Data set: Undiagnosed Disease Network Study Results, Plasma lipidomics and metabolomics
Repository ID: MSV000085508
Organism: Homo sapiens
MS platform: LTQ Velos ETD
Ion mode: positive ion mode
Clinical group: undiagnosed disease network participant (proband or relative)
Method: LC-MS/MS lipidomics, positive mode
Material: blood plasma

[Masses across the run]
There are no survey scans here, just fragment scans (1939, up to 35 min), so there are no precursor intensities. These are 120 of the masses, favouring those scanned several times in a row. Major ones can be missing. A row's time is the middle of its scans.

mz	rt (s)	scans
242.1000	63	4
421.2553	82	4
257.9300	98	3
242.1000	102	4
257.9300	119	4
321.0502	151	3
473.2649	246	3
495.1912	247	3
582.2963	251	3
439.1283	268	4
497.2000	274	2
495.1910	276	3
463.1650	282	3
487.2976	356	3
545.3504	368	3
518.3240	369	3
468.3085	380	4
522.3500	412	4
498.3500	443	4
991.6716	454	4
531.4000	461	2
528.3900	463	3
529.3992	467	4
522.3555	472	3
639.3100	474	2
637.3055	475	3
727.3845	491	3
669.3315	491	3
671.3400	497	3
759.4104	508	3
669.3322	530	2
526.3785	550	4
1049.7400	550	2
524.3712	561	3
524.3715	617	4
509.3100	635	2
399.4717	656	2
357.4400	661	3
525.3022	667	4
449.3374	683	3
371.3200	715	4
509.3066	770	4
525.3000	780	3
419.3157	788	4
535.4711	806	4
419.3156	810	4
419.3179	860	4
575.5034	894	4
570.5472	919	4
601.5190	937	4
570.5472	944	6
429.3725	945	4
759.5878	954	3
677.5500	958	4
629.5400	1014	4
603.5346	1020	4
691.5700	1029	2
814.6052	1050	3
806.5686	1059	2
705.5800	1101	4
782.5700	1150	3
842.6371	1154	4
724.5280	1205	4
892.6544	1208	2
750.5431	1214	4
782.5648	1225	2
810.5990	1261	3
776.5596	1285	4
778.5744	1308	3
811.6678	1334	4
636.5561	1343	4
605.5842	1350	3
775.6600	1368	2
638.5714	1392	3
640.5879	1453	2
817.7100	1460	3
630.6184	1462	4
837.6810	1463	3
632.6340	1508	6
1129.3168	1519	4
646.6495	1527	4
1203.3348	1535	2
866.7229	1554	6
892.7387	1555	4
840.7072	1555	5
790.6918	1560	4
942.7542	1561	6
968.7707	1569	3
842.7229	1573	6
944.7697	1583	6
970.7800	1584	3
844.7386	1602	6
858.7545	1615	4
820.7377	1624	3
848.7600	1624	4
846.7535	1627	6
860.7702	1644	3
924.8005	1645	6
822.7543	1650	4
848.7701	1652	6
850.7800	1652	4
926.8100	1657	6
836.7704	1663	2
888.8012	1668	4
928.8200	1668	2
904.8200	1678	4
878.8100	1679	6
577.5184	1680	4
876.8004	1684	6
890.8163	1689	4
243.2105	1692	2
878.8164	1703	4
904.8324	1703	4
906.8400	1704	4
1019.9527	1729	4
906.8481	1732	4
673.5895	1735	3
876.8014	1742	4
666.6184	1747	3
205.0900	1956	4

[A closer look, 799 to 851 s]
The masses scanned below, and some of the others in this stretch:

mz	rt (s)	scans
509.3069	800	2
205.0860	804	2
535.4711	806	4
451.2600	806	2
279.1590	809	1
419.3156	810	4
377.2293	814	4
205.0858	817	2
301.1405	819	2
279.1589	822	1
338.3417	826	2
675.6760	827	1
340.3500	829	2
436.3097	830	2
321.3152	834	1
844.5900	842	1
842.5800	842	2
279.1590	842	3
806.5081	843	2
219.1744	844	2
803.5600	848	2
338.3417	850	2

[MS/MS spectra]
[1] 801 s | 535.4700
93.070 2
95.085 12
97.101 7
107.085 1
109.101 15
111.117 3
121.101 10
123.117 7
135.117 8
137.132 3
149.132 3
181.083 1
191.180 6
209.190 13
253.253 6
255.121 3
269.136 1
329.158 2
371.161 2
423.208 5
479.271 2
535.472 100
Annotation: Tentative composition C34H63O4+.
Annotated peaks:
  m/z 93.070 C7H9+
  m/z 95.085 C7H11+
  m/z 97.101 C7H13+
  m/z 107.085 C8H11+
  m/z 109.101 C8H13+
  m/z 111.117 C8H15+
  m/z 121.101 C9H13+
  m/z 123.117 C9H15+
  m/z 135.117 C10H15+
  m/z 137.132 C10H17+
  m/z 149.132 C11H17+
  m/z 191.180 C14H23+
  m/z 209.190 C14H25O+
  m/z 253.253 C17H33O+
  m/z 535.472 precursor

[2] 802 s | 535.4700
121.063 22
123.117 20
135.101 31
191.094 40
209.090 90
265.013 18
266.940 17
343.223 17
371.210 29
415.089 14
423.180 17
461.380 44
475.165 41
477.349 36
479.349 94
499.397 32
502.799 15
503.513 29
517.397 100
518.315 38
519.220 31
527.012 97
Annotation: Composition C34H63O4+; not identified further. This scan alone may not settle the call. Some main peaks are unassigned, so the spectrum may be mixed.

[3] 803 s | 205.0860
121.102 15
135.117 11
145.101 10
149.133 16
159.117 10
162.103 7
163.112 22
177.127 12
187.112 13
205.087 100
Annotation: Tentative composition C12H13O3+. This scan alone may not settle the call.

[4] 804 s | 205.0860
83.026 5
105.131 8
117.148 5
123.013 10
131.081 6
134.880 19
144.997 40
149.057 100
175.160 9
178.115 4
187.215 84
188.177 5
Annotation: Tentative composition C12H13O3+. This scan alone may not settle the call. Some main peaks are unassigned, so the spectrum may be mixed.

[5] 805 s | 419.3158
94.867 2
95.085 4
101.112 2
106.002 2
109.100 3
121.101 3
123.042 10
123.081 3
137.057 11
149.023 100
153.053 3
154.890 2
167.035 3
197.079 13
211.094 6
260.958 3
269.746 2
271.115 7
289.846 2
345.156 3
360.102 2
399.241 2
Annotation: C26H43O4+; most likely C26H42O4 as [M+H]+. No structure assigned. Estimated probability 0.76. Likely class: Benzene and substituted derivatives. This scan alone may not settle the call.
Annotated peaks:
  m/z 149.023 C8H5O3+
Possible structures for C26H42O4 [M+H]+ (probability):
  Diisononyl phthalate, CC(C)CCCCCCOC(=O)c1ccccc1C(=O)OCCCCCCC(C)C (0.11)
  CCCCC(C)COC(=O)c1ccccc1C(=O)OCCC(C)CC(C)CCCC (0.06)
  Dinonyl phthalate, CCCCCCCCCOC(=O)c1ccccc1C(=O)OCCCCCCCCC (0.05)
  Octyl decyl phthalate, CCCCCCCCCCOC(=O)c1ccccc1C(=O)OCCCCCCCC (0.04)
  bis(2-ethylheptyl) benzene-1,2-dicarboxylate, CCCCCC(CC)COC(=O)c1ccccc1C(=O)OCC(CC)CCCCC (0.03)
  none of these (0.71)

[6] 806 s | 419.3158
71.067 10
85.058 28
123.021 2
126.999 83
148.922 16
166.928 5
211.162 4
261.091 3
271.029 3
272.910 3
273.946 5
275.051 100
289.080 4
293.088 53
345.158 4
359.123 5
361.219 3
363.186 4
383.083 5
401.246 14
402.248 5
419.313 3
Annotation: Composition C26H43O4+; not identified further. This scan alone may not settle the call. Some main peaks are unassigned, so the spectrum may be mixed.

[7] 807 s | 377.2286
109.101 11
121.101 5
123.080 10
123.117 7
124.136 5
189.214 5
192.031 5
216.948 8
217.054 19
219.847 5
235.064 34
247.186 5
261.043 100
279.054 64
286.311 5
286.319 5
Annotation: Low-mass fragments fit 123.117 C9H15+, 109.101 C8H13+.

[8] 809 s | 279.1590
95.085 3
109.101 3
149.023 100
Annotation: [M+H]+ of C16H22O4; a weak lead is Dibutyl phthalate, CCCCOC(=O)c1ccccc1C(=O)OCCCC or something close to it. Estimated probability 0.52. Likely class: Benzene and substituted derivatives.
Annotated peaks:
  m/z 149.023 C8H5O3+ (C8H18O lost)

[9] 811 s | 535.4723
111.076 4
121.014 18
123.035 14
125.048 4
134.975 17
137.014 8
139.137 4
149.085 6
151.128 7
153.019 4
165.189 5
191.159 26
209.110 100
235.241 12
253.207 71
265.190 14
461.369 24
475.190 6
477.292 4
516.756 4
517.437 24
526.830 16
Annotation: Composition C34H63O4+; not identified further. This scan alone may not settle the call. Some main peaks are unassigned, so the spectrum may be mixed.

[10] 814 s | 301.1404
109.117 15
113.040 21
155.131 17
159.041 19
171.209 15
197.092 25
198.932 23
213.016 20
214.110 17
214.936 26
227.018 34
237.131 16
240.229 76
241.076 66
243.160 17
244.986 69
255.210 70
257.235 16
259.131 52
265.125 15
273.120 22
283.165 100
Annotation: Composition C16H22NaO4+; not identified further. This ion alone may not settle the call. Some main peaks are unassigned, so the spectrum may be mixed.

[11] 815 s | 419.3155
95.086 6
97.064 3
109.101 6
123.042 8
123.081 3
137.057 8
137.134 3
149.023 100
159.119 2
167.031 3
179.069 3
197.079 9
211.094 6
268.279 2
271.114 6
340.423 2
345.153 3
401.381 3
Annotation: C26H43O4+; most likely C26H42O4 as [M+H]+. No structure assigned. Estimated probability 0.76. Likely class: Benzene and substituted derivatives. This scan alone may not settle the call.
Annotated peaks:
  m/z 95.086 C7H11+
  m/z 109.101 C8H13+
  m/z 149.023 C8H5O3+
Possible structures for C26H42O4 [M+H]+ (probability):
  Diisononyl phthalate, CC(C)CCCCCCOC(=O)c1ccccc1C(=O)OCCCCCCC(C)C (0.07)
  Octyl decyl phthalate, CCCCCCCCCCOC(=O)c1ccccc1C(=O)OCCCCCCCC (0.05)
  1-O-dodecyl 2-O-(4-methylpentyl) benzene-1,2-dicarboxylate, CCCCCCCCCCCCOC(=O)c1ccccc1C(=O)OCCCC(C)C (0.03)
  Dinonyl phthalate, CCCCCCCCCOC(=O)c1ccccc1C(=O)OCCCCCCCCC (0.03)
  none of these (0.82)

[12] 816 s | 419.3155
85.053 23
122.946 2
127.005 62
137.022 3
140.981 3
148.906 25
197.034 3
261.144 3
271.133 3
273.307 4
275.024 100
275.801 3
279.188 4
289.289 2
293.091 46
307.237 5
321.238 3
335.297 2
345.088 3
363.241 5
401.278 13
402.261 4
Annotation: Composition C26H43O4+; not identified further. This scan alone may not settle the call. Some main peaks are unassigned, so the spectrum may be mixed.

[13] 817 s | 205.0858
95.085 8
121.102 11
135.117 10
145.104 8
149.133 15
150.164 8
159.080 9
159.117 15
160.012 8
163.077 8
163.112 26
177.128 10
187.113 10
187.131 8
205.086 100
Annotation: Tentative composition C12H13O3+. This scan alone may not settle the call.

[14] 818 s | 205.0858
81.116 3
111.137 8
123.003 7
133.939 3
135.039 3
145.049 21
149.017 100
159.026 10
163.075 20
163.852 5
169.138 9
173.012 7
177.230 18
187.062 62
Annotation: Tentative composition C12H13O3+. This scan alone may not settle the call. Some main peaks are unassigned, so the spectrum may be mixed.

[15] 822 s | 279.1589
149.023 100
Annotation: [M+H]+ of C16H22O4; a weak lead is Dibutyl phthalate, CCCCOC(=O)c1ccccc1C(=O)OCCCC or something close to it. Estimated probability 0.52.
Annotated peaks:
  m/z 149.023 C8H5O3+ (C8H18O lost)

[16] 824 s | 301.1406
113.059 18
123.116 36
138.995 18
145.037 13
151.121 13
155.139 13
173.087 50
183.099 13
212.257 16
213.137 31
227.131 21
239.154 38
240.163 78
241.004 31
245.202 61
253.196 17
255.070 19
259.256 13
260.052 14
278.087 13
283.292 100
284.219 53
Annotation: Composition C16H22NaO4+; not identified further. This ion alone may not settle the call. Some main peaks are unassigned, so the spectrum may be mixed.

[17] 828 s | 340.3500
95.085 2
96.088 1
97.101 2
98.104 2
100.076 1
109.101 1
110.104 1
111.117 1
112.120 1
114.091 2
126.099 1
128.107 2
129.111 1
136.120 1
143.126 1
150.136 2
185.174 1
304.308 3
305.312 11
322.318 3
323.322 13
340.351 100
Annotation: Low-mass fragments fit 128.107 C7H14NO+, 114.091 C6H12NO+, 111.117 C8H15+, 109.101 C8H13+, 100.076 C5H10NO+, 97.101 C7H13+, 95.085 C7H11+.

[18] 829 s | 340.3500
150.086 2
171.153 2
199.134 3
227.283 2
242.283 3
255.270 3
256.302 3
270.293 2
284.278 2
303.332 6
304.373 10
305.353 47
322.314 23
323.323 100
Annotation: Neutral losses: NH3 to 323.323, HCl to 304.373.

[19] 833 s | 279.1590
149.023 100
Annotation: [M+H]+ of C16H22O4; a weak lead is Dibutyl phthalate, CCCCOC(=O)c1ccccc1C(=O)OCCCC or something close to it. Estimated probability 0.52.
Annotated peaks:
  m/z 149.023 C8H5O3+ (C8H18O lost)

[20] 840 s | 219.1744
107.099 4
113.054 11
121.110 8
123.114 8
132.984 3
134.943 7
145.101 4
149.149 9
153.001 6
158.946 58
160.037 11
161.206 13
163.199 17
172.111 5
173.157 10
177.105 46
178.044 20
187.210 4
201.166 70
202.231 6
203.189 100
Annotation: Composition C15H23O+; not identified further. This scan alone may not settle the call. Some main peaks are unassigned, so the spectrum may be mixed.

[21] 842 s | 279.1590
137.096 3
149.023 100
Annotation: [M+H]+ of C16H22O4; a weak lead is Dibutyl phthalate, CCCCOC(=O)c1ccccc1C(=O)OCCCC or something close to it. Estimated probability 0.52.
Annotated peaks:
  m/z 149.023 C8H5O3+ (C8H18O lost)

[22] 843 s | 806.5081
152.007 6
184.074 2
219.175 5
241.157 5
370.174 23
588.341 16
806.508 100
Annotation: [M+Na]+ of C48H69N3O6; a weak lead is CC(C)Cc1cc(Cn2c(=O)n(Cc3cc(CC(C)C)c(O)c(C(C)(C)C)c3)c(=O)n(Cc3cc(CC(C)C)c(O)c(C(C)(C)C)c3)c2=O)cc(C(C)(C)C)c1O or something close to it. Estimated probability 0.51.
Annotated peaks:
  m/z 152.007 C3H3N3NaO3+
  m/z 219.175 C15H23O+
  m/z 241.157 C15H22NaO+
  m/z 370.174 C18H25N3NaO4+
  m/z 588.341 C33H47N3NaO5+
  m/z 806.508 precursor

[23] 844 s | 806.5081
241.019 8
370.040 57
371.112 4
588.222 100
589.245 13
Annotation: Tentative composition C48H69N3NaO6+. This scan alone may not settle the call. Some main peaks are unassigned, so the spectrum may be mixed.

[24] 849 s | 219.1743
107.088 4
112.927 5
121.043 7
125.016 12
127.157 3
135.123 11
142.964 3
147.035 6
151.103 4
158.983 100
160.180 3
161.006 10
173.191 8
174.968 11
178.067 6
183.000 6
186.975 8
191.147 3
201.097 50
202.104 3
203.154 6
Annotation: Tentative composition C15H23O+. This scan alone may not settle the call. Some main peaks are unassigned, so the spectrum may be mixed.

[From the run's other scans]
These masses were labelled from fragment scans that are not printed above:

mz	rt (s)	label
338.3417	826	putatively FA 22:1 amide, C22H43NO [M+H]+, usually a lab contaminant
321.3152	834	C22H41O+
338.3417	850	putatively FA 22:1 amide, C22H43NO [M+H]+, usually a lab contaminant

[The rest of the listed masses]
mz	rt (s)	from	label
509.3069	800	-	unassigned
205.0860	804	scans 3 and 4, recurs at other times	tentatively C12H13O3+ (perhaps background, or a peak's tail)
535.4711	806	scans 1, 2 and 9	tentatively C34H63O4+
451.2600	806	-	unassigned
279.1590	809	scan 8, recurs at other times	tentatively Dibutyl phthalate or an isomer, C16H22O4 [M+H]+, usually a lab contaminant (perhaps background, or a peak's tail)
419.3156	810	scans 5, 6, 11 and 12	probably C26H42O4 [M+H]+
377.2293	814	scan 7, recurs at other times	unassigned (perhaps background, or a peak's tail)
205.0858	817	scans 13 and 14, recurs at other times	tentatively C12H13O3+ (perhaps background, or a peak's tail)
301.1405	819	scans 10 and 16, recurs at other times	probably C16H22NaO4+ (the spectrum may be mixed) (perhaps background, or a peak's tail)
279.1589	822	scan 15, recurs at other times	tentatively Dibutyl phthalate or an isomer, C16H22O4 [M+H]+, usually a lab contaminant (perhaps background, or a peak's tail)
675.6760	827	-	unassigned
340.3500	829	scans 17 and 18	unassigned
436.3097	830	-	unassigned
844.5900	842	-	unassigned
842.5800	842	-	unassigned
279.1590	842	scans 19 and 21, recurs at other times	tentatively Dibutyl phthalate or an isomer, C16H22O4 [M+H]+, usually a lab contaminant (perhaps background, or a peak's tail)
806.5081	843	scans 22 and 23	tentatively CC(C)Cc1cc(Cn2c(=O)n(Cc3cc(CC(C)C)c(O)c(C(C)(C)C)c3)c(=O)n(Cc3cc(CC(C)C)c(O)c(C(C)(C)C)c3)c2=O)cc(C(C)(C)C)c1O or an isomer, C48H69N3O6 [M+Na]+, usually a lab contaminant
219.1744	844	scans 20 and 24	probably C15H23O+ (the spectrum may be mixed)
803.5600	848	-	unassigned